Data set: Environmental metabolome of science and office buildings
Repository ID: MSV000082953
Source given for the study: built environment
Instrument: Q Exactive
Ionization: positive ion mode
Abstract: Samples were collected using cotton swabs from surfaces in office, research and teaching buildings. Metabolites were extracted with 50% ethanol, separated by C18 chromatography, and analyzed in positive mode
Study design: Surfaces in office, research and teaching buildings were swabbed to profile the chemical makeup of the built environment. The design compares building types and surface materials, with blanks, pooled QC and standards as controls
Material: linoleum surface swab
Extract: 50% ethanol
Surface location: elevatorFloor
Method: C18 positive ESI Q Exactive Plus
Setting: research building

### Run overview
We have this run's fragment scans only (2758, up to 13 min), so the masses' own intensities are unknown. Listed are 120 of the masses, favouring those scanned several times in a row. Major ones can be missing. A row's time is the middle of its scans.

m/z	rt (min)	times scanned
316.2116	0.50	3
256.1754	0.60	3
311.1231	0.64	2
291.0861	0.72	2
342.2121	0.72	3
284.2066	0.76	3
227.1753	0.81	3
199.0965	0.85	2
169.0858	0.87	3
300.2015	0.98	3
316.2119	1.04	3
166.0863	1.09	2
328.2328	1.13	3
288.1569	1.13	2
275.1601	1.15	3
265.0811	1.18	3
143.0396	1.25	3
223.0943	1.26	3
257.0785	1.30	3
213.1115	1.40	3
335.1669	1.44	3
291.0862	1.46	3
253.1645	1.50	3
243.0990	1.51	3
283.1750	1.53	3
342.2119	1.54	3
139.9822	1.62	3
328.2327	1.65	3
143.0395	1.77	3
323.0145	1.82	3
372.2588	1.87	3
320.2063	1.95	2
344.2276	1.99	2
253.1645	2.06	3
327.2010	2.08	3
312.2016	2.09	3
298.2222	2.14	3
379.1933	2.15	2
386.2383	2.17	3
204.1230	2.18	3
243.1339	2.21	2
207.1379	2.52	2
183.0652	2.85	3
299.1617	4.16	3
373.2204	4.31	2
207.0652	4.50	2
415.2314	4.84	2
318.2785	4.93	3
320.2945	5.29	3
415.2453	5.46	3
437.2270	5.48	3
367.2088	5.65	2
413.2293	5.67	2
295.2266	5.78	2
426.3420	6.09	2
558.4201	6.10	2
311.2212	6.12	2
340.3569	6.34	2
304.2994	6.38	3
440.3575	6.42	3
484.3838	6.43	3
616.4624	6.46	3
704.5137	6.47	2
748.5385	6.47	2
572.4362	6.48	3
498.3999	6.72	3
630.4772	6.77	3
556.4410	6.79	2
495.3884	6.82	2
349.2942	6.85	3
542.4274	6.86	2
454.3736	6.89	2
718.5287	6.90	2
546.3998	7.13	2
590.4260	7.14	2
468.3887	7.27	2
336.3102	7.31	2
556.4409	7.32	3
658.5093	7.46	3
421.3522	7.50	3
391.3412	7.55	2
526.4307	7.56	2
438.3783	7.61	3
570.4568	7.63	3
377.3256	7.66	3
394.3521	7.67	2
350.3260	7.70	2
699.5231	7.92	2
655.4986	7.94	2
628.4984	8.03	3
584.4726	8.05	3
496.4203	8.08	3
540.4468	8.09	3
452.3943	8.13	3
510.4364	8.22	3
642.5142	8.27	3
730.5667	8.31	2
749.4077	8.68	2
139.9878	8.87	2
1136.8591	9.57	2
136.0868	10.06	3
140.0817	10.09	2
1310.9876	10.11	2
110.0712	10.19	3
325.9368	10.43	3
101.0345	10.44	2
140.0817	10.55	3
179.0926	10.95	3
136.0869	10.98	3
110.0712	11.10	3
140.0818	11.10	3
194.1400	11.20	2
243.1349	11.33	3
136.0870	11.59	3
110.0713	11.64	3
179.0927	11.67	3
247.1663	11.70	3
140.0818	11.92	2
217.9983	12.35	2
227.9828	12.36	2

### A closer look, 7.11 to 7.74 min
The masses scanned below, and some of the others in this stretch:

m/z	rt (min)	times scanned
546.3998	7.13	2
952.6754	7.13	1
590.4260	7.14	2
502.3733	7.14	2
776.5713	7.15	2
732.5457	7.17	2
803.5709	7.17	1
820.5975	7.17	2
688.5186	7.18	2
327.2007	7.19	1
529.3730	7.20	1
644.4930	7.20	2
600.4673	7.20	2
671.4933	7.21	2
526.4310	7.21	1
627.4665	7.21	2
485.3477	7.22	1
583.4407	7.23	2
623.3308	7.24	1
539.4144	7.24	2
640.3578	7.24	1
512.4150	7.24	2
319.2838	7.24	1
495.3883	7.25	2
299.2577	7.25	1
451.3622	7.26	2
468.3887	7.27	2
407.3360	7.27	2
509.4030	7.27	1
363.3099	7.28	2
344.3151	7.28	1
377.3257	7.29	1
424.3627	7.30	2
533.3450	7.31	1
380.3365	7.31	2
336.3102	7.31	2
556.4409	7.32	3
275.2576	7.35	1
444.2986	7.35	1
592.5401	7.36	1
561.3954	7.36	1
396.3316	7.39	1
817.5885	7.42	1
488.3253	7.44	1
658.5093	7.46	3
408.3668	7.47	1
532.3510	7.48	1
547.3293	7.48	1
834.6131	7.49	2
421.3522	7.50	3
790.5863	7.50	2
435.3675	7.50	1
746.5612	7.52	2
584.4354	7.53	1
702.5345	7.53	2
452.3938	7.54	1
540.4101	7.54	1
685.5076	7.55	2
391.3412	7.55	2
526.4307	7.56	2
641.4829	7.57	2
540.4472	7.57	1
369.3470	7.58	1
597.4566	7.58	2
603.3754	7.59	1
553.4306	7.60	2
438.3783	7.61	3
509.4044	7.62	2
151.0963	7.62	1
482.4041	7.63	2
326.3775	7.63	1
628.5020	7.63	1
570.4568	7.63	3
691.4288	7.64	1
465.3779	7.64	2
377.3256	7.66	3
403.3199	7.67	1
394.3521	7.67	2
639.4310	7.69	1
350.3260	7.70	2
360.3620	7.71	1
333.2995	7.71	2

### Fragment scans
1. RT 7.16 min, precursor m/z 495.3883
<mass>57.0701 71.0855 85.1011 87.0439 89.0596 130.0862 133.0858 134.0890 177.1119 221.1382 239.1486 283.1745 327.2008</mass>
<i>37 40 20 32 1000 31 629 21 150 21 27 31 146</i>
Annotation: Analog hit: Laureth-5 | CCCCCCCCCCCCOCCOCCOCCOCCOCCO | [M+H]+ | delta +88.0524 | +C4H8O2. Likely C26H54O8, observed as [M+H]+. The link is tentative.
Peaks:
- 57.0701 C4H9+
- 71.0855 C5H11+
- 85.1011 C6H13+
- 89.0596 C4H9O2+
- 177.1119 C8H17O4+
- 221.1382 C10H21O5+
- 239.1486 C10H23O6+
- 283.1745 C12H27O7+
- 327.2008 C14H31O8+ (loss of C12H24)

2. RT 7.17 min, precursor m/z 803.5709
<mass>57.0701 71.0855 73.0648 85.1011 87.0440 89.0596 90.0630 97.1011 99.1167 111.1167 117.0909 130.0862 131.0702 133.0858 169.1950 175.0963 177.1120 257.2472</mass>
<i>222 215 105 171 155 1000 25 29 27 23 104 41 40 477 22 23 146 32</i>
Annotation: The ion is C40H83O15+. Estimated probability 0.92. Likely class: Organooxygen compounds.
Peaks:
- 57.0701 C4H9+
- 71.0855 C5H11+
- 73.0648 C4H9O+
- 85.1011 C6H13+
- 87.0440 C4H7O2+
- 89.0596 C4H9O2+
- 117.0909 C6H13O2+
- 131.0702 C6H11O3+
- 177.1120 C8H17O4+

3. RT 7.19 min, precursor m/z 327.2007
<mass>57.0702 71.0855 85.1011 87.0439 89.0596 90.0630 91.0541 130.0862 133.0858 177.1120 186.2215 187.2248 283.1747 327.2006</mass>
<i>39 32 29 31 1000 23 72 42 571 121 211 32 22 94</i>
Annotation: The ion is C14H31O8+. Estimated probability 1.00.
Peaks:
- 89.0596 C4H9O2+
- 91.0541 C7H7+
- 177.1120 C8H17O4+ (loss of C6H14O4)
- 327.2006 C14H31O8+ (precursor)

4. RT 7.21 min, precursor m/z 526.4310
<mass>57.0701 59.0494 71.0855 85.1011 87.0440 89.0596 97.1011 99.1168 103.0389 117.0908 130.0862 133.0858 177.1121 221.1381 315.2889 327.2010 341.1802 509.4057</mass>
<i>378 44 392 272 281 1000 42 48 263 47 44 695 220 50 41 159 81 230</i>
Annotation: Tentatively CCCCCCCCCCCCCOCCOCCOCCOCCOCCOCCOCCO or a related isomer (C27H56O8, [M+NH4]+). Estimated probability 0.67.
Peaks:
- 57.0701 C4H9+
- 59.0494 C3H7O+
- 71.0855 C5H11+
- 85.1011 C6H13+
- 87.0440 C4H7O2+
- 97.1011 C7H13+
- 99.1168 C7H15+
- 103.0389 C4H7O3+
- 117.0908 C6H13O2+
- 327.2010 C14H31O8+ (loss of C13H29N)
- 509.4057 C27H57O8+ (loss of NH3)

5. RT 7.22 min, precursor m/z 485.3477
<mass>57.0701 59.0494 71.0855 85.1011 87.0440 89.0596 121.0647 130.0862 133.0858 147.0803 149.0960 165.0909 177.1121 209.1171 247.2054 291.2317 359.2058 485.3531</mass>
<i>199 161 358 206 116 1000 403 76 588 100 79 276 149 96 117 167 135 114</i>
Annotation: Tentatively CCCCCCCCCc1ccc(OCCOCCOCCOCCOCCOCCO)cc1 or a related isomer (C27H48O7, [M+H]+). Estimated probability 0.53.
Chance of each structure for C27H48O7 [M+H]+:
- CCCCCCCCCc1ccc(OCCOCCOCCOCCOCCOCCO)cc1, p=0.32
- CCCCCCC(C)(C)c1ccc(OCCOCCOCCOCCOCCOCCO)cc1, p=0.12
- CCC(C)CCC(CC)c1ccc(OCCOCCOCCOCCOCCOCCO)cc1, p=0.04
- not listed, p=0.52
Peaks:
- 57.0701 C4H9+
- 59.0494 C3H7O+
- 71.0855 C5H11+
- 85.1011 C6H13+
- 87.0440 C4H7O2+
- 121.0647 C8H9O+
- 147.0803 C10H11O+
- 149.0960 C10H13O+
- 165.0909 C10H13O2+
- 209.1171 C12H17O3+
- 247.2054 C17H27O+
- 291.2317 C19H31O2+ (loss of C8H18O5)
- 359.2058 C18H31O7+ (loss of C9H18)

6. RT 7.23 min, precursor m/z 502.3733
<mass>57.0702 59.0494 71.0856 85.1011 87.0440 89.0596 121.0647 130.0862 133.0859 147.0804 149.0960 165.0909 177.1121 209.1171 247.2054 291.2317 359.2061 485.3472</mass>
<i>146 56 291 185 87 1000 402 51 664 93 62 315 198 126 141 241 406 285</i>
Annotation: Comes out with scan 5, and the two masses fit one molecule, C27H48O7, as [M+H]+ there and [M+NH4]+ here. That would make the ion C27H52NO7+.
Peaks:
- 57.0702 C4H9+
- 59.0494 C3H7O+
- 71.0856 C5H11+
- 85.1011 C6H13+
- 87.0440 C4H7O2+
- 121.0647 C8H9O+
- 147.0804 C10H11O+
- 149.0960 C10H13O+
- 165.0909 C10H13O2+
- 209.1171 C12H17O3+
- 247.2054 C17H27O+
- 359.2061 C18H31O7+ (loss of C9H21N)
- 485.3472 C27H49O7+ (loss of NH3)

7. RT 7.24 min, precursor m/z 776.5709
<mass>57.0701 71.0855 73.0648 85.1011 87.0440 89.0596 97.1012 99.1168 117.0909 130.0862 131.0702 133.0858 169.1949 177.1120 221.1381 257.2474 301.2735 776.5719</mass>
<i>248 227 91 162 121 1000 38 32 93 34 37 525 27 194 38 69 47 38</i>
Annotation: Likely formula C38H78O14 ([M+NH4]+, ion C38H82NO14+). Estimated probability 0.92. Likely class: Organooxygen compounds.
Chance of each structure for C38H78O14 [M+NH4]+:
- CCCCCCCCCCCCOCCOCCOCCOCCOCCOCCOCCOCCOCCOCCOCCOCCOCCO, p=0.47
- not listed, p=0.53
Peaks:
- 57.0701 C4H9+
- 71.0855 C5H11+
- 73.0648 C4H9O+
- 85.1011 C6H13+
- 87.0440 C4H7O2+
- 89.0596 C4H9O2+
- 117.0909 C6H13O2+
- 177.1120 C8H17O4+
- 257.2474 C16H33O2+
- 301.2735 C18H37O3+
- 776.5719 C38H82NO14+ (precursor)

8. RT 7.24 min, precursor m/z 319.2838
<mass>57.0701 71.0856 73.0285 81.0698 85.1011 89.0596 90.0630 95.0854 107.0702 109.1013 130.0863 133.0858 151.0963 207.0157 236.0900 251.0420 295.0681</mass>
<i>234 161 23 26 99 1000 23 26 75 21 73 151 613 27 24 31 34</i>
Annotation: Putatively Triethylene Glycol Monododecyl Ether (C18H38O4, [M+H]+): CCCCCCCCCCCCOCCOCCOCCO Chain isomers are possible.
Peaks:
- 57.0701 C4H9+
- 71.0856 C5H11+
- 85.1011 C6H13+
- 107.0702 C4H11O3+
- 151.0963 C6H15O4+ (loss of C12H24)

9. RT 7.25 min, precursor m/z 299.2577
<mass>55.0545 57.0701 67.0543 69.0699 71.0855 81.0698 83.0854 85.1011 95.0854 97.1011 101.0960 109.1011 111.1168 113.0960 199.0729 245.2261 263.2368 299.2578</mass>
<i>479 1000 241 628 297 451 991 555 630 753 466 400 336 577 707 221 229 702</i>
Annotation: The ion is C18H35O3+. Estimated probability 1.00. Likely class: Fatty Acyls.
Peaks:
- 55.0545 C4H7+
- 57.0701 C4H9+
- 67.0543 C5H7+
- 69.0699 C5H9+
- 71.0855 C5H11+
- 81.0698 C6H9+
- 83.0854 C6H11+
- 85.1011 C6H13+
- 95.0854 C7H11+
- 97.1011 C7H13+
- 101.0960 C6H13O+ (loss of C12H22O2)
- 109.1011 C8H13+ (loss of C10H22O3)
- 111.1168 C8H15+ (loss of C10H20O3)
- 113.0960 C7H13O+ (loss of C11H22O2)
- 245.2261 C18H29+ (loss of 3 H2O)
- 263.2368 C18H31O+ (loss of 2 H2O)
- 299.2578 C18H35O3+ (precursor)

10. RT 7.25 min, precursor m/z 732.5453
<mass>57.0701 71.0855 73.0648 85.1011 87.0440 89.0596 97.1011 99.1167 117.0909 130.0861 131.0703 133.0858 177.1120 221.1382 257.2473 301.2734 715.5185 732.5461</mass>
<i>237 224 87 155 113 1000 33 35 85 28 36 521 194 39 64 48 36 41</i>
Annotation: Likely formula C36H74O13 ([M+NH4]+, ion C36H78NO13+). Estimated probability 0.90. Likely class: Organooxygen compounds.
Chance of each structure for C36H74O13 [M+NH4]+:
- CCCCCCCCCCCCOCCOCCOCCOCCOCCOCCOCCOCCOCCOCCOCCOCCO, p=0.46
- not listed, p=0.54
Peaks:
- 57.0701 C4H9+
- 71.0855 C5H11+
- 73.0648 C4H9O+
- 85.1011 C6H13+
- 87.0440 C4H7O2+
- 89.0596 C4H9O2+
- 117.0909 C6H13O2+
- 177.1120 C8H17O4+
- 257.2473 C16H33O2+
- 301.2734 C18H37O3+
- 732.5461 C36H78NO13+ (precursor)

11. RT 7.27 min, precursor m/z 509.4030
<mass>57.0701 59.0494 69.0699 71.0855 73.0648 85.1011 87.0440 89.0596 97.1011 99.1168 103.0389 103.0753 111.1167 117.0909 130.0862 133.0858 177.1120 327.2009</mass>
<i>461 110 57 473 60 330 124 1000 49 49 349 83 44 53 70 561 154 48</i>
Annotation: Comes out with scan 4, and together they fit one molecule, C27H56O8, as [M+NH4]+ there and [M+H]+ here. So this ion is probably C27H57O8+.
Peaks:
- 57.0701 C4H9+
- 59.0494 C3H7O+
- 69.0699 C5H9+
- 71.0855 C5H11+
- 73.0648 C4H9O+
- 85.1011 C6H13+
- 87.0440 C4H7O2+
- 97.1011 C7H13+
- 99.1168 C7H15+
- 103.0389 C4H7O3+
- 103.0753 C5H11O2+
- 111.1167 C8H15+
- 117.0909 C6H13O2+
- 327.2009 C14H31O8+ (loss of C13H26)

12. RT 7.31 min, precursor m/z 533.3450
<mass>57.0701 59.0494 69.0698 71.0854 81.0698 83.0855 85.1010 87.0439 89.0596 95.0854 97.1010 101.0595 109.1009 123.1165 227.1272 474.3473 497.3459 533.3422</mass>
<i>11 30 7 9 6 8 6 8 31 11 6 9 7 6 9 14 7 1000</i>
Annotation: Elutes with scan 1, and the two masses fit one molecule, C26H54O8, as [M+H]+ there and [M+K]+ here. That would make the ion C26H54KO8+.
Peaks:
- 57.0701 C4H9+
- 59.0494 C3H7O+
- 69.0698 C5H9+
- 71.0854 C5H11+
- 81.0698 C6H9+
- 83.0855 C6H11+
- 85.1010 C6H13+
- 87.0439 C4H7O2+
- 89.0596 C4H9O2+
- 95.0854 C7H11+
- 97.1010 C7H13+
- 101.0595 C5H9O2+
- 109.1009 C8H13+
- 123.1165 C9H15+
- 227.1272 C12H19O4+
- 533.3422 C26H54KO8+ (precursor)

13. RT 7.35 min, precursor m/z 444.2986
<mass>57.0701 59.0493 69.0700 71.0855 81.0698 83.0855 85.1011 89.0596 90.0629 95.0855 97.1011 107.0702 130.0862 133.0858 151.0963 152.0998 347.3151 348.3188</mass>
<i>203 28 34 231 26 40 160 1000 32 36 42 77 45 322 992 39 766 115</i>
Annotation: Likely 2-[2-(2-tetradecoxyethoxy)ethoxy]ethyl hydrogen sulfate, CCCCCCCCCCCCCCOCCOCCOCCOS(=O)(=O)O or a close isomer (C20H42O7S, [M+NH4]+). Estimated probability 0.71. Likely class: Organic sulfuric acids and derivatives.
Peaks:
- 57.0701 C4H9+
- 71.0855 C5H11+
- 85.1011 C6H13+
- 89.0596 C4H9O2+
- 97.1011 C7H13+
- 107.0702 C4H11O3+
- 151.0963 C6H15O4+
- 347.3151 C20H43O4+ (loss of H3NO3S)

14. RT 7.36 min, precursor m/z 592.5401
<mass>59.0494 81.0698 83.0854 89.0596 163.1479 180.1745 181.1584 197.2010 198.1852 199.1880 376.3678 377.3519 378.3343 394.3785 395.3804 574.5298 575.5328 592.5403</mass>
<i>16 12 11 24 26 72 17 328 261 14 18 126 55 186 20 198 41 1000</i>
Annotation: [M+H]+ of C36H69N3O3; best candidate, uncertain: 1,14,27-triazacyclononatriacontane-2,15,28-trione, O=C1CCCCCCCCCCCNC(=O)CCCCCCCCCCCNC(=O)CCCCCCCCCCCN1. Estimated probability 0.54.
Chance of each structure for C36H69N3O3 [M+H]+:
- 1,14,27-triazacyclononatriacontane-2,15,28-trione, O=C1CCCCCCCCCCCNC(=O)CCCCCCCCCCCNC(=O)CCCCCCCCCCCN1, p=0.54
- not listed, p=0.46
Peaks:
- 59.0494 C3H7O+
- 163.1479 C12H19+
- 180.1745 C12H22N+
- 181.1584 C12H21O+
- 197.2010 C12H25N2+
- 198.1852 C12H24NO+
- 376.3678 C24H46N3+
- 377.3519 C24H45N2O+
- 394.3785 C24H48N3O+ (loss of C12H22O2)
- 574.5298 C36H68N3O2+ (loss of H2O)
- 592.5403 C36H70N3O3+ (precursor)

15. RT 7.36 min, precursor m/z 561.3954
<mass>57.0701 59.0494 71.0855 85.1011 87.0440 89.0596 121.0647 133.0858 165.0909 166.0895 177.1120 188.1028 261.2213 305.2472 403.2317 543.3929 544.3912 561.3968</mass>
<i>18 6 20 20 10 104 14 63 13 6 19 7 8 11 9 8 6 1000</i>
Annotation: Low-mass fragments fit 121.0647 C8H9O+, 89.0596 C4H9O2+, 87.0440 C4H7O2+, 85.1011 C6H13+, 71.0855 C5H11+, 59.0494 C3H7O+, 57.0701 C4H9+. Often a marker: 89.0596 (polyethylene glycol unit); isomers are possible.

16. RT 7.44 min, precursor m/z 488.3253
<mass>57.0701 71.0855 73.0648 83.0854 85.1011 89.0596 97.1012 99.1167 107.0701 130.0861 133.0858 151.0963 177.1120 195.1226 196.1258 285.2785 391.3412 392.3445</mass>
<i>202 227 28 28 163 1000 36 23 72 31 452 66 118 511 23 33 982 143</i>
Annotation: Likely CCCCCCCCCCCCCCOCCOCCOCCOCCOS(=O)(=O)O or a close isomer (C22H46O8S, [M+NH4]+). Estimated probability 0.73. Likely class: Organic sulfuric acids and derivatives.
Peaks:
- 57.0701 C4H9+
- 71.0855 C5H11+
- 85.1011 C6H13+
- 89.0596 C4H9O2+
- 107.0701 C4H11O3+
- 151.0963 C6H15O4+
- 177.1120 C8H17O4+
- 195.1226 C8H19O5+
- 391.3412 C22H47O5+ (loss of H3NO3S)

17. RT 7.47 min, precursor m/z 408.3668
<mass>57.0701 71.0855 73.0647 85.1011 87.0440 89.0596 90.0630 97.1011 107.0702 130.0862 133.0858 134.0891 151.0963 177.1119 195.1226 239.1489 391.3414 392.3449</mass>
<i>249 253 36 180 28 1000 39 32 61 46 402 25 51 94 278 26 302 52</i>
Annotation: Tentatively 2-[2-[2-(2-tetradecoxyethoxy)ethoxy]ethoxy]ethanol, CCCCCCCCCCCCCCOCCOCCOCCOCCO or a related isomer (C22H46O5, [M+NH4]+). Estimated probability 0.69. Likely class: Organooxygen compounds.
Peaks:
- 57.0701 C4H9+
- 71.0855 C5H11+
- 85.1011 C6H13+
- 107.0702 C4H11O3+
- 151.0963 C6H15O4+
- 195.1226 C8H19O5+
- 391.3414 C22H47O5+ (loss of NH3)

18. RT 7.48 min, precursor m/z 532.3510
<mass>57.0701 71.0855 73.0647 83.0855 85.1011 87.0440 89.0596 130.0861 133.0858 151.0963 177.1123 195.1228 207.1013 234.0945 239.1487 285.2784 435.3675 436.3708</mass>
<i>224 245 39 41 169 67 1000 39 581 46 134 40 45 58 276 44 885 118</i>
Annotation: Tentatively CCCCCCCCCCCCCCOCCOCCOCCOCCOCCOS(=O)(=O)O or a related isomer (C24H50O9S, [M+NH4]+). Estimated probability 0.68. Likely class: Organic sulfuric acids and derivatives.
Peaks:
- 57.0701 C4H9+
- 71.0855 C5H11+
- 83.0855 C6H11+
- 85.1011 C6H13+
- 87.0440 C4H7O2+
- 89.0596 C4H9O2+
- 151.0963 C6H15O4+
- 177.1123 C8H17O4+
- 207.1013 C12H15O3+
- 234.0945 C13H16NOS+
- 239.1487 C10H23O6+
- 285.2784 C18H37O2+
- 435.3675 C24H51O6+ (loss of H3NO3S)

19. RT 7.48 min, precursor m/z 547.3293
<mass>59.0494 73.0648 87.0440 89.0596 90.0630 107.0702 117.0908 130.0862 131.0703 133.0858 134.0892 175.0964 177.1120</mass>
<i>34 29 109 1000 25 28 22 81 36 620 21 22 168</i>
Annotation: [M+H]+ of C24H50O13, probably dodecaethylene glycol, OCCOCCOCCOCCOCCOCCOCCOCCOCCOCCOCCOCCO. Estimated probability 0.83. Likely class: Organooxygen compounds.
Chance of each structure for C24H50O13 [M+H]+:
- dodecaethylene glycol, OCCOCCOCCOCCOCCOCCOCCOCCOCCOCCOCCOCCO, p=0.83
- not listed, p=0.17
Peaks:
- 87.0440 C4H7O2+
- 89.0596 C4H9O2+ from *CCOCCO
- 177.1120 C8H17O4+ from *CCOCCOCCOCCO

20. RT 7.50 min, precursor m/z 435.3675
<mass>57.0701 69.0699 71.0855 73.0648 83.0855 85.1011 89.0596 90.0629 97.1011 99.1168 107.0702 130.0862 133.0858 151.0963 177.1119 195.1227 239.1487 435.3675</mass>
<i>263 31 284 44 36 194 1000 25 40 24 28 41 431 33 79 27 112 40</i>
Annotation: The ion is C24H51O6+. Estimated probability 1.00. Likely class: Organooxygen compounds.
Peaks:
- 57.0701 C4H9+
- 71.0855 C5H11+
- 73.0648 C4H9O+
- 85.1011 C6H13+
- 239.1487 C10H23O6+ (loss of C14H28)
- 435.3675 C24H51O6+ (precursor)

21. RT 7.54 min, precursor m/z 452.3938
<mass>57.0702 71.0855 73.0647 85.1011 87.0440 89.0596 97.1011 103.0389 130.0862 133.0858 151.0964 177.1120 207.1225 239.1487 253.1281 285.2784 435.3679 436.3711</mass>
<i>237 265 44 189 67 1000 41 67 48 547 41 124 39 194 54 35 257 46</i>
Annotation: Tentatively CCCCCCCCCCCCCCOCCOCCOCCOCCOCCO or a related isomer (C24H50O6, [M+NH4]+). Estimated probability 0.55.
Peaks:
- 57.0702 C4H9+
- 71.0855 C5H11+
- 73.0647 C4H9O+
- 85.1011 C6H13+
- 87.0440 C4H7O2+
- 97.1011 C7H13+
- 103.0389 C4H7O3+
- 151.0964 C6H15O4+
- 239.1487 C10H23O6+
- 435.3679 C24H51O6+ (loss of NH3)

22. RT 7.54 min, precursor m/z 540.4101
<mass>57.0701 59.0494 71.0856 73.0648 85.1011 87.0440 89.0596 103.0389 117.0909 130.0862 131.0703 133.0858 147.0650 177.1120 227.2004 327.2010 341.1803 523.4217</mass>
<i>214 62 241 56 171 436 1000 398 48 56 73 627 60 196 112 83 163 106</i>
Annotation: Likely formula C27H54O9 ([M+NH4]+, ion C27H58NO9+). Estimated probability 0.94. Likely class: Carboxylic acids and derivatives.
Chance of each structure for C27H54O9 [M+NH4]+:
- CCCCCCCCCCCCCOCCOCCOCCOCCOCCOCCOCC(=O)O, p=0.27
- CCCCCCCCCCCCCOC(=O)COCCOCCOCCOCCOCCOCCO (in silico), p=0.03
- not listed, p=0.70
Peaks:
- 57.0701 C4H9+
- 59.0494 C3H7O+
- 71.0856 C5H11+
- 73.0648 C4H9O+
- 85.1011 C6H13+
- 87.0440 C4H7O2+
- 89.0596 C4H9O2+
- 103.0389 C4H7O3+
- 117.0909 C6H13O2+
- 131.0703 C6H11O3+
- 147.0650 C6H11O4+
- 177.1120 C8H17O4+
- 227.2004 C14H27O2+
- 327.2010 C14H31O8+
- 341.1803 C14H29O9+ (loss of C13H29N)

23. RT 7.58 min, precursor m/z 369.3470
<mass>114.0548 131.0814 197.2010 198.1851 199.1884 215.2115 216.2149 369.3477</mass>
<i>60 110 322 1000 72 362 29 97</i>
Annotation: Likely formula C22H44N2O2 ([M+H]+, ion C22H45N2O2+). Estimated probability 0.98.
Chance of each structure for C22H44N2O2 [M+H]+:
- N-[2-(decanoylamino)ethyl]decanamide, CCCCCCCCCC(=O)NCCNC(=O)CCCCCCCCC, p=0.35
- not listed, p=0.65
Peaks:
- 114.0548 C5H8NO2+
- 131.0814 C5H11N2O2+
- 197.2010 C12H25N2+ (loss of C10H20O2)
- 198.1851 C12H24NO+ (loss of C10H21NO)
- 215.2115 C12H27N2O+ (loss of C10H18O)
- 369.3477 C22H45N2O2+ (precursor)

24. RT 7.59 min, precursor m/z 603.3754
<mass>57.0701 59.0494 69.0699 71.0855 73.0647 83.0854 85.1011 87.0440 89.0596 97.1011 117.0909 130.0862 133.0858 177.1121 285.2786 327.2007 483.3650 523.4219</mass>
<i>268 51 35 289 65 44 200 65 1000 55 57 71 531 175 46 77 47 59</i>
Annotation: Tentatively CCCCCCCCCCCCCCOCCOCCOCCOCCOCCOCCOCCOS(=O)(=O)O or a related isomer (C28H58O11S, [M+H]+). Estimated probability 0.52. Likely class: Organic sulfuric acids and derivatives.
Peaks:
- 57.0701 C4H9+
- 59.0494 C3H7O+
- 71.0855 C5H11+
- 73.0647 C4H9O+
- 83.0854 C6H11+
- 85.1011 C6H13+
- 87.0440 C4H7O2+
- 89.0596 C4H9O2+
- 97.1011 C7H13+
- 117.0909 C6H13O2+
- 177.1121 C8H17O4+
- 285.2786 C18H37O2+
- 327.2007 C14H31O8+
- 523.4219 C28H59O8+ (loss of SO3)

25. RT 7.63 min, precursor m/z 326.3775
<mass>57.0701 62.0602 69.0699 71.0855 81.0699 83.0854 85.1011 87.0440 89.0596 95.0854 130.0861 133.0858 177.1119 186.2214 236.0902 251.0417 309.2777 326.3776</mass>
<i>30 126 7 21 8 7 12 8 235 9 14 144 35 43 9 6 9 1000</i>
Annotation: The ion is C22H48N+.

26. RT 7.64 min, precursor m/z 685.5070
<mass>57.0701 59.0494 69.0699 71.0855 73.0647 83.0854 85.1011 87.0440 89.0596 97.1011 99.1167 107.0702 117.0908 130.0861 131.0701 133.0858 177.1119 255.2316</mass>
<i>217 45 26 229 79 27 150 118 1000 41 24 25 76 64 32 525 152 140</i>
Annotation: The ion is C35H73O12+. Estimated probability 0.99. Likely class: Organooxygen compounds.
Peaks:
- 57.0701 C4H9+
- 59.0494 C3H7O+
- 71.0855 C5H11+
- 73.0647 C4H9O+
- 85.1011 C6H13+
- 87.0440 C4H7O2+
- 89.0596 C4H9O2+
- 97.1011 C7H13+
- 117.0908 C6H13O2+
- 177.1119 C8H17O4+
- 255.2316 C16H31O2+

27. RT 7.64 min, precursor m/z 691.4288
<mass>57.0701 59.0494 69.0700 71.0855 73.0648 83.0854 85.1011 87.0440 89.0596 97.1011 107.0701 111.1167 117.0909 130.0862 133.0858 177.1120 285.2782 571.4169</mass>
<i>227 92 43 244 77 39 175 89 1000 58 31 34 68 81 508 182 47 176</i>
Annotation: Best ion formula, uncertain: C32H67O13S+. Another ion of the same compound would help confirm this. Estimated probability 0.61.
Peaks:
- 57.0701 C4H9+
- 59.0494 C3H7O+
- 69.0700 C5H9+
- 71.0855 C5H11+
- 73.0648 C4H9O+
- 85.1011 C6H13+
- 87.0440 C4H7O2+
- 89.0596 C4H9O2+
- 97.1011 C7H13+
- 117.0909 C6H13O2+
- 177.1120 C8H17O4+
- 285.2782 C18H37O2+

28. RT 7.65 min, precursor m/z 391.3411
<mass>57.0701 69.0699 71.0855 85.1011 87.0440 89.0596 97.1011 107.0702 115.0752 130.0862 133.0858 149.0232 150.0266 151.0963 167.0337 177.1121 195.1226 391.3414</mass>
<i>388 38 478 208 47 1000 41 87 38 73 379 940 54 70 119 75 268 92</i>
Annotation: Appears at about the same time as scan 17, and together they fit one molecule, C22H46O5, as [M+NH4]+ there and [M+H]+ here. The ion is then C22H47O5+.
Chance of each structure for C22H46O5 [M+H]+:
- 2-[2-[2-(2-tetradecoxyethoxy)ethoxy]ethoxy]ethanol, CCCCCCCCCCCCCCOCCOCCOCCOCCO, p=0.46
- not listed, p=0.54
Peaks:
- 57.0701 C4H9+
- 71.0855 C5H11+
- 85.1011 C6H13+
- 87.0440 C4H7O2+
- 97.1011 C7H13+
- 107.0702 C4H11O3+
- 151.0963 C6H15O4+
- 195.1226 C8H19O5+ (loss of C14H28)
- 391.3414 C22H47O5+ (precursor)

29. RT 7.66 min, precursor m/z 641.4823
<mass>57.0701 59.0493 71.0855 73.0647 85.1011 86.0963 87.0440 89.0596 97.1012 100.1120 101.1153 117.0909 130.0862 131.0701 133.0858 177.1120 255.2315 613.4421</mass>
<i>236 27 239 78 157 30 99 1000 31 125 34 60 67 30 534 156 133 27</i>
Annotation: The ion is C33H69O11+. Estimated probability 0.99.
Peaks:
- 57.0701 C4H9+
- 71.0855 C5H11+
- 73.0647 C4H9O+
- 85.1011 C6H13+
- 87.0440 C4H7O2+
- 89.0596 C4H9O2+
- 117.0909 C6H13O2+
- 177.1120 C8H17O4+
- 255.2315 C16H31O2+

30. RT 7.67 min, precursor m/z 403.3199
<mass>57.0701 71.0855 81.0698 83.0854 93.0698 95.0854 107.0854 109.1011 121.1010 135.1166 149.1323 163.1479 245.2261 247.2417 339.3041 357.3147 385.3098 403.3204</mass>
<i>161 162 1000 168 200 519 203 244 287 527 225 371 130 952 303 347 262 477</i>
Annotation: The ion is C26H43O3+. Estimated probability 1.00.
Peaks:
- 57.0701 C4H9+
- 71.0855 C5H11+
- 81.0698 C6H9+
- 83.0854 C6H11+
- 93.0698 C7H9+
- 95.0854 C7H11+
- 107.0854 C8H11+
- 109.1011 C8H13+
- 121.1010 C9H13+
- 135.1166 C10H15+
- 149.1323 C11H17+
- 163.1479 C12H19+
- 245.2261 C18H29+ (loss of C8H14O3)
- 247.2417 C18H31+ (loss of C8H12O3)
- 339.3041 C25H39+ (loss of CH2O2 + H2O)
- 357.3147 C25H41O+ (loss of CH2O2)
- 385.3098 C26H41O2+ (loss of H2O)
- 403.3204 C26H43O3+ (precursor)

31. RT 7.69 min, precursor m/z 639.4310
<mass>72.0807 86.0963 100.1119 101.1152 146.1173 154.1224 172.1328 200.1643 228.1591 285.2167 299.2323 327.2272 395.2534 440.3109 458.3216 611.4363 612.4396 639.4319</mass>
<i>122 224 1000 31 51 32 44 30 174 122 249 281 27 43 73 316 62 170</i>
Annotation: Likely formula C33H58N4O8 ([M+H]+, ion C33H59N4O8+). Estimated probability 0.99. Likely class: Peptidomimetics.
Peaks:
- 72.0807 C4H10N+
- 86.0963 C5H12N+
- 100.1119 C6H14N+
- 146.1173 C7H16NO2+
- 172.1328 C9H18NO2+
- 228.1591 C12H22NO3+
- 285.2167 C15H29N2O3+
- 299.2323 C16H31N2O3+
- 327.2272 C17H31N2O4+
- 440.3109 C23H42N3O5+ (loss of C10H17NO3)
- 458.3216 C23H44N3O6+ (loss of C10H15NO2)
- 611.4363 C32H59N4O7+ (loss of CO)
- 639.4319 C33H59N4O8+ (precursor)

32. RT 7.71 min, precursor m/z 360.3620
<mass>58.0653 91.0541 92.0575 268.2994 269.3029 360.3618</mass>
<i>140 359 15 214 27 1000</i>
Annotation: The ion is C25H46N+. Estimated probability 1.00. Likely class: Benzene and substituted derivatives.
Peaks:
- 58.0653 C3H8N+
- 91.0541 C7H7+
- 268.2994 C18H38N+ (loss of C7H8)
- 360.3618 C25H46N+ (precursor)

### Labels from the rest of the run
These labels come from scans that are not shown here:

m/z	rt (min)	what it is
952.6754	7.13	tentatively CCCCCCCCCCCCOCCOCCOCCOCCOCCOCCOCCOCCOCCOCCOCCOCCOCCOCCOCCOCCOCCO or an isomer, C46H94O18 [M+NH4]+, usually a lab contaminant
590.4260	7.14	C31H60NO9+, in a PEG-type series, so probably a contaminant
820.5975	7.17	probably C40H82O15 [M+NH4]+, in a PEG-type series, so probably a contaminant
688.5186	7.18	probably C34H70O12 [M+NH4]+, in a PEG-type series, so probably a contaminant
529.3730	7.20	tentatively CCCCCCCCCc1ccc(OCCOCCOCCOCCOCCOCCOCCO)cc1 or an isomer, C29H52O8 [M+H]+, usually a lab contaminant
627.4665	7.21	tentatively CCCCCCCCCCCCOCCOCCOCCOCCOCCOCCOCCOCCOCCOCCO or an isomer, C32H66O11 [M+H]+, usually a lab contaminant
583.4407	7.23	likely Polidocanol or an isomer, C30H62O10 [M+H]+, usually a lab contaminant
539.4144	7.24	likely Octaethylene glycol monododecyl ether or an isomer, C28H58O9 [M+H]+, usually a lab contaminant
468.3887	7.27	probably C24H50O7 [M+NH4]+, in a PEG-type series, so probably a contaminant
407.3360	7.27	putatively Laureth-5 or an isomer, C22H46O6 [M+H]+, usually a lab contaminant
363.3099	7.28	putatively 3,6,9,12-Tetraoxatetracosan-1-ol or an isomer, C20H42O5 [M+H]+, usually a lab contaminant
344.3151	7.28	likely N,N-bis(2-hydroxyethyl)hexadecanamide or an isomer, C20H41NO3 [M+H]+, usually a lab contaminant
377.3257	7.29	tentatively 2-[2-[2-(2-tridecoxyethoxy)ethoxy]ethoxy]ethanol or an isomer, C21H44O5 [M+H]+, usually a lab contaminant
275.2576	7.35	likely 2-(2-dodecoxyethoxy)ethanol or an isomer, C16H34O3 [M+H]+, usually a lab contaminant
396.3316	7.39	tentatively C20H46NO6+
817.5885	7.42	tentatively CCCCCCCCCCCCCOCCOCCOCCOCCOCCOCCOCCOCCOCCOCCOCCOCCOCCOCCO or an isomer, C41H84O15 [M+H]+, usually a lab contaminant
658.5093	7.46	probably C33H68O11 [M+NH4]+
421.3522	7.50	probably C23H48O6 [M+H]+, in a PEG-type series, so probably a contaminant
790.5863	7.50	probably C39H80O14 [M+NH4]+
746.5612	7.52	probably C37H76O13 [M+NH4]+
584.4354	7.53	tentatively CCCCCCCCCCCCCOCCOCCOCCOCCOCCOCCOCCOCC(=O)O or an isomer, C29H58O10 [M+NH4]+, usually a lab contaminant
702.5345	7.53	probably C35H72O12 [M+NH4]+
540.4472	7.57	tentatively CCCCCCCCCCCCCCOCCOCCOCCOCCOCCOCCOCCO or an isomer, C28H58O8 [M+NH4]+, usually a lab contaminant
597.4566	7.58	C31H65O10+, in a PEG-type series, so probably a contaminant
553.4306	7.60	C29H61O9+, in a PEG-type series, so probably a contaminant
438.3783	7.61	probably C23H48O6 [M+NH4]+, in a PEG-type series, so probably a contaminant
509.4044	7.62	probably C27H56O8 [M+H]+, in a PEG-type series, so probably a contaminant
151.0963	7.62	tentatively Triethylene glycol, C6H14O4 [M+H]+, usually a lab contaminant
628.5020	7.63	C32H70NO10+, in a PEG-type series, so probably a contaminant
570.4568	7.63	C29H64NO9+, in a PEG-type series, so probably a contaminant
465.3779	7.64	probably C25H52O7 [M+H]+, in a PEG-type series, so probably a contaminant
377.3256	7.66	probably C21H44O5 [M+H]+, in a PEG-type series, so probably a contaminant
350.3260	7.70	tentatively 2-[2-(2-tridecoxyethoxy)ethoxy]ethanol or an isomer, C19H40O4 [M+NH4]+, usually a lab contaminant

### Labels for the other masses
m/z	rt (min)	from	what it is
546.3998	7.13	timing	probably [M+NH4]+ of the molecule that gives 529.3730 (tentatively CCCCCCCCCc1ccc(OCCOCCOCCOCCOCCOCCOCCO)cc1 or an isomer), usually a lab contaminant
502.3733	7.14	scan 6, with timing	probably [M+NH4]+ of the molecule that gives 485.3477 (tentatively CCCCCCCCCc1ccc(OCCOCCOCCOCCOCCOCCO)cc1 or an isomer), usually a lab contaminant
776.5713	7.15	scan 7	probably C38H78O14 [M+NH4]+, in a PEG-type series, so probably a contaminant
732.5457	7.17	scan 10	probably C36H74O13 [M+NH4]+, in a PEG-type series, so probably a contaminant
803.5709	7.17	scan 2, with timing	probably [M+H]+ of the molecule that gives 820.5975 (C40H82O15), in a PEG-type series, so probably a contaminant
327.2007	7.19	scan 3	C14H31O8+
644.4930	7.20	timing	probably [M+NH4]+ of the molecule that gives 627.4665 (tentatively CCCCCCCCCCCCOCCOCCOCCOCCOCCOCCOCCOCCOCCOCCO or an isomer), usually a lab contaminant
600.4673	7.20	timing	probably [M+NH4]+ of the molecule that gives 583.4407 (likely Polidocanol or an isomer), usually a lab contaminant
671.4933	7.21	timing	probably [M+H]+ of the molecule that gives 688.5186 (C34H70O12), in a PEG-type series, so probably a contaminant
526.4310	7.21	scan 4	tentatively CCCCCCCCCCCCCOCCOCCOCCOCCOCCOCCOCCO or an isomer, C27H56O8 [M+NH4]+, usually a lab contaminant
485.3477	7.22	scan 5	tentatively CCCCCCCCCc1ccc(OCCOCCOCCOCCOCCOCCO)cc1 or an isomer, C27H48O7 [M+H]+, usually a lab contaminant
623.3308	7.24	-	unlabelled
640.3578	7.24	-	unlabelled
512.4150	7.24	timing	probably [M+NH4]+ of the molecule that gives 495.3883 (C26H54O8), in a PEG-type series, so probably a contaminant
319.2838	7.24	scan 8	putatively Triethylene Glycol Monododecyl Ether or an isomer, C18H38O4 [M+H]+, usually a lab contaminant
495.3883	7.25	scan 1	probably C26H54O8 [M+H]+, in a PEG-type series, so probably a contaminant
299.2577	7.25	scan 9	C18H35O3+
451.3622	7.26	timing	probably [M+H]+ of the molecule that gives 468.3887 (C24H50O7), in a PEG-type series, so probably a contaminant
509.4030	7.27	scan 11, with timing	probably [M+H]+ of the molecule that gives 526.4310 (tentatively CCCCCCCCCCCCCOCCOCCOCCOCCOCCOCCOCCO or an isomer), usually a lab contaminant
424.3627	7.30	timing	probably [M+NH4]+ of the molecule that gives 407.3360 (putatively Laureth-5 or an isomer), usually a lab contaminant
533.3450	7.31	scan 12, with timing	probably [M+K]+ of the molecule that gives 495.3883 (C26H54O8), in a PEG-type series, so probably a contaminant
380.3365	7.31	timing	probably [M+NH4]+ of the molecule that gives 363.3099 (putatively 3,6,9,12-Tetraoxatetracosan-1-ol or an isomer), usually a lab contaminant
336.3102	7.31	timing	probably [M+NH4]+ of the molecule that gives 319.2838 (putatively Triethylene Glycol Monododecyl Ether or an isomer), usually a lab contaminant
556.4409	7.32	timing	probably [M+NH4]+ of the molecule that gives 539.4144 (likely Octaethylene glycol monododecyl ether or an isomer), usually a lab contaminant
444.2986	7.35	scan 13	likely 2-[2-(2-tetradecoxyethoxy)ethoxy]ethyl hydrogen sulfate or an isomer, C20H42O7S [M+NH4]+, usually a lab contaminant
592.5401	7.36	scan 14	tentatively 1,14,27-triazacyclononatriacontane-2,15,28-trione, C36H69N3O3 [M+H]+, usually a lab contaminant
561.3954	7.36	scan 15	unlabelled
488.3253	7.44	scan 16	likely CCCCCCCCCCCCCCOCCOCCOCCOCCOS(=O)(=O)O or an isomer, C22H46O8S [M+NH4]+, usually a lab contaminant
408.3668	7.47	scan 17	tentatively 2-[2-[2-(2-tetradecoxyethoxy)ethoxy]ethoxy]ethanol or an isomer, C22H46O5 [M+NH4]+, usually a lab contaminant
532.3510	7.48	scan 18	tentatively CCCCCCCCCCCCCCOCCOCCOCCOCCOCCOS(=O)(=O)O or an isomer, C24H50O9S [M+NH4]+, usually a lab contaminant
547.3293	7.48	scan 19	likely dodecaethylene glycol, C24H50O13 [M+H]+, usually a lab contaminant
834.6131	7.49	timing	probably [M+NH4]+ of the molecule that gives 817.5885 (C41H84O15), usually a lab contaminant
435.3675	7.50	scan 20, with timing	probably [M+H]+ of the molecule that gives 452.3938 (tentatively CCCCCCCCCCCCCCOCCOCCOCCOCCOCCO or an isomer), usually a lab contaminant
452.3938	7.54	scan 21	tentatively CCCCCCCCCCCCCCOCCOCCOCCOCCOCCO or an isomer, C24H50O6 [M+NH4]+, usually a lab contaminant
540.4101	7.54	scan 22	probably C27H54O9 [M+NH4]+
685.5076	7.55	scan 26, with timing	probably [M+H]+ of the molecule that gives 702.5345 (C35H72O12)
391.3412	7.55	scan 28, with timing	probably [M+H]+ of the molecule that gives 408.3668 (C22H46O5), usually a lab contaminant
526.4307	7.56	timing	probably [M+NH4]+ of the molecule that gives 509.4044 (C27H56O8), in a PEG-type series, so probably a contaminant
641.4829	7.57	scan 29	C33H69O11+, in a PEG-type series, so probably a contaminant
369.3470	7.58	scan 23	probably C22H44N2O2 [M+H]+
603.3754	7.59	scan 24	tentatively CCCCCCCCCCCCCCOCCOCCOCCOCCOCCOCCOCCOS(=O)(=O)O or an isomer, C28H58O11S [M+H]+, usually a lab contaminant
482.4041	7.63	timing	probably [M+NH4]+ of the molecule that gives 465.3779 (C25H52O7), in a PEG-type series, so probably a contaminant
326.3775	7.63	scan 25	probably C22H48N+
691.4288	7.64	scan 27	tentatively C32H67O13S+
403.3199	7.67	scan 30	C26H43O3+
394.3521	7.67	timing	probably [M+NH4]+ of the molecule that gives 377.3256 (C21H44O5), in a PEG-type series, so probably a contaminant
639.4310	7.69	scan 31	probably C33H58N4O8 [M+H]+
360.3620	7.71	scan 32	C25H46N+
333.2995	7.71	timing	probably [M+H]+ of the molecule that gives 350.3260 (tentatively 2-[2-(2-tridecoxyethoxy)ethoxy]ethanol or an isomer), usually a lab contaminant

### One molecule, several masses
- At 7.17 min, 2 masses probably come from one molecule, C40H82O15, in a PEG-type series, so probably a contaminant: 820.5975 [M+NH4]+ and 803.5709 [M+H]+.
- At 7.18 min, 2 masses probably come from one molecule, C34H70O12, in a PEG-type series, so probably a contaminant: 688.5186 [M+NH4]+ and 671.4933 [M+H]+.
- At 7.20 min, 2 masses probably come from one molecule, tentatively CCCCCCCCCc1ccc(OCCOCCOCCOCCOCCOCCOCCO)cc1 or an isomer (C29H52O8), usually a lab contaminant: 529.3730 [M+H]+ and 546.3998 [M+NH4]+.
- At 7.21 min, 2 masses probably come from one molecule, tentatively CCCCCCCCCCCCCOCCOCCOCCOCCOCCOCCOCCO or an isomer (C27H56O8), usually a lab contaminant: 526.4310 [M+NH4]+ and 509.4030 [M+H]+.
- At 7.21 min, 2 masses probably come from one molecule, tentatively CCCCCCCCCCCCOCCOCCOCCOCCOCCOCCOCCOCCOCCOCCO or an isomer (C32H66O11), usually a lab contaminant: 627.4665 [M+H]+ and 644.4930 [M+NH4]+.
- At 7.22 min, 2 masses probably come from one molecule, tentatively CCCCCCCCCc1ccc(OCCOCCOCCOCCOCCOCCO)cc1 or an isomer (C27H48O7), usually a lab contaminant: 485.3477 [M+H]+ and 502.3733 [M+NH4]+.
- At 7.23 min, 2 masses probably come from one molecule, likely Polidocanol or an isomer (C30H62O10), usually a lab contaminant: 583.4407 [M+H]+ and 600.4673 [M+NH4]+.
- At 7.24 min, 2 masses probably come from one molecule, likely Octaethylene glycol monododecyl ether or an isomer (C28H58O9), usually a lab contaminant: 539.4144 [M+H]+ and 556.4409 [M+NH4]+.
- At 7.24 min, 2 masses probably come from one molecule, putatively Triethylene Glycol Monododecyl Ether or an isomer (C18H38O4), usually a lab contaminant: 319.2838 [M+H]+ and 336.3102 [M+NH4]+.
- At 7.25 min, 3 masses probably come from one molecule, C26H54O8, in a PEG-type series, so probably a contaminant: 495.3883 [M+H]+, 512.4150 [M+NH4]+ and 533.3450 [M+K]+.
- At 7.27 min, 2 masses probably come from one molecule, C24H50O7, in a PEG-type series, so probably a contaminant: 468.3887 [M+NH4]+ and 451.3622 [M+H]+.
- At 7.27 min, 2 masses probably come from one molecule, putatively Laureth-5 or an isomer (C22H46O6), usually a lab contaminant: 407.3360 [M+H]+ and 424.3627 [M+NH4]+.
- At 7.28 min, 2 masses probably come from one molecule, putatively 3,6,9,12-Tetraoxatetracosan-1-ol or an isomer (C20H42O5), usually a lab contaminant: 363.3099 [M+H]+ and 380.3365 [M+NH4]+.
- At 7.42 min, 2 masses probably come from one molecule, tentatively CCCCCCCCCCCCCOCCOCCOCCOCCOCCOCCOCCOCCOCCOCCOCCOCCOCCOCCO or an isomer (C41H84O15), usually a lab contaminant: 817.5885 [M+H]+ and 834.6131 [M+NH4]+.
- At 7.47 min, 2 masses probably come from one molecule, tentatively 2-[2-[2-(2-tetradecoxyethoxy)ethoxy]ethoxy]ethanol or an isomer (C22H46O5), usually a lab contaminant: 408.3668 [M+NH4]+ and 391.3412 [M+H]+.
- At 7.53 min, 2 masses probably come from one molecule, C35H72O12: 702.5345 [M+NH4]+ and 685.5076 [M+H]+.
- At 7.54 min, 2 masses probably come from one molecule, tentatively CCCCCCCCCCCCCCOCCOCCOCCOCCOCCO or an isomer (C24H50O6), usually a lab contaminant: 452.3938 [M+NH4]+ and 435.3675 [M+H]+.
- At 7.62 min, 2 masses probably come from one molecule, C27H56O8, in a PEG-type series, so probably a contaminant: 509.4044 [M+H]+ and 526.4307 [M+NH4]+.
- At 7.64 min, 2 masses probably come from one molecule, C25H52O7, in a PEG-type series, so probably a contaminant: 465.3779 [M+H]+ and 482.4041 [M+NH4]+.
- At 7.66 min, 2 masses probably come from one molecule, C21H44O5, in a PEG-type series, so probably a contaminant: 377.3256 [M+H]+ and 394.3521 [M+NH4]+.
- At 7.70 min, 2 masses probably come from one molecule, tentatively 2-[2-(2-tridecoxyethoxy)ethoxy]ethanol or an isomer (C19H40O4), usually a lab contaminant: 350.3260 [M+NH4]+ and 333.2995 [M+H]+.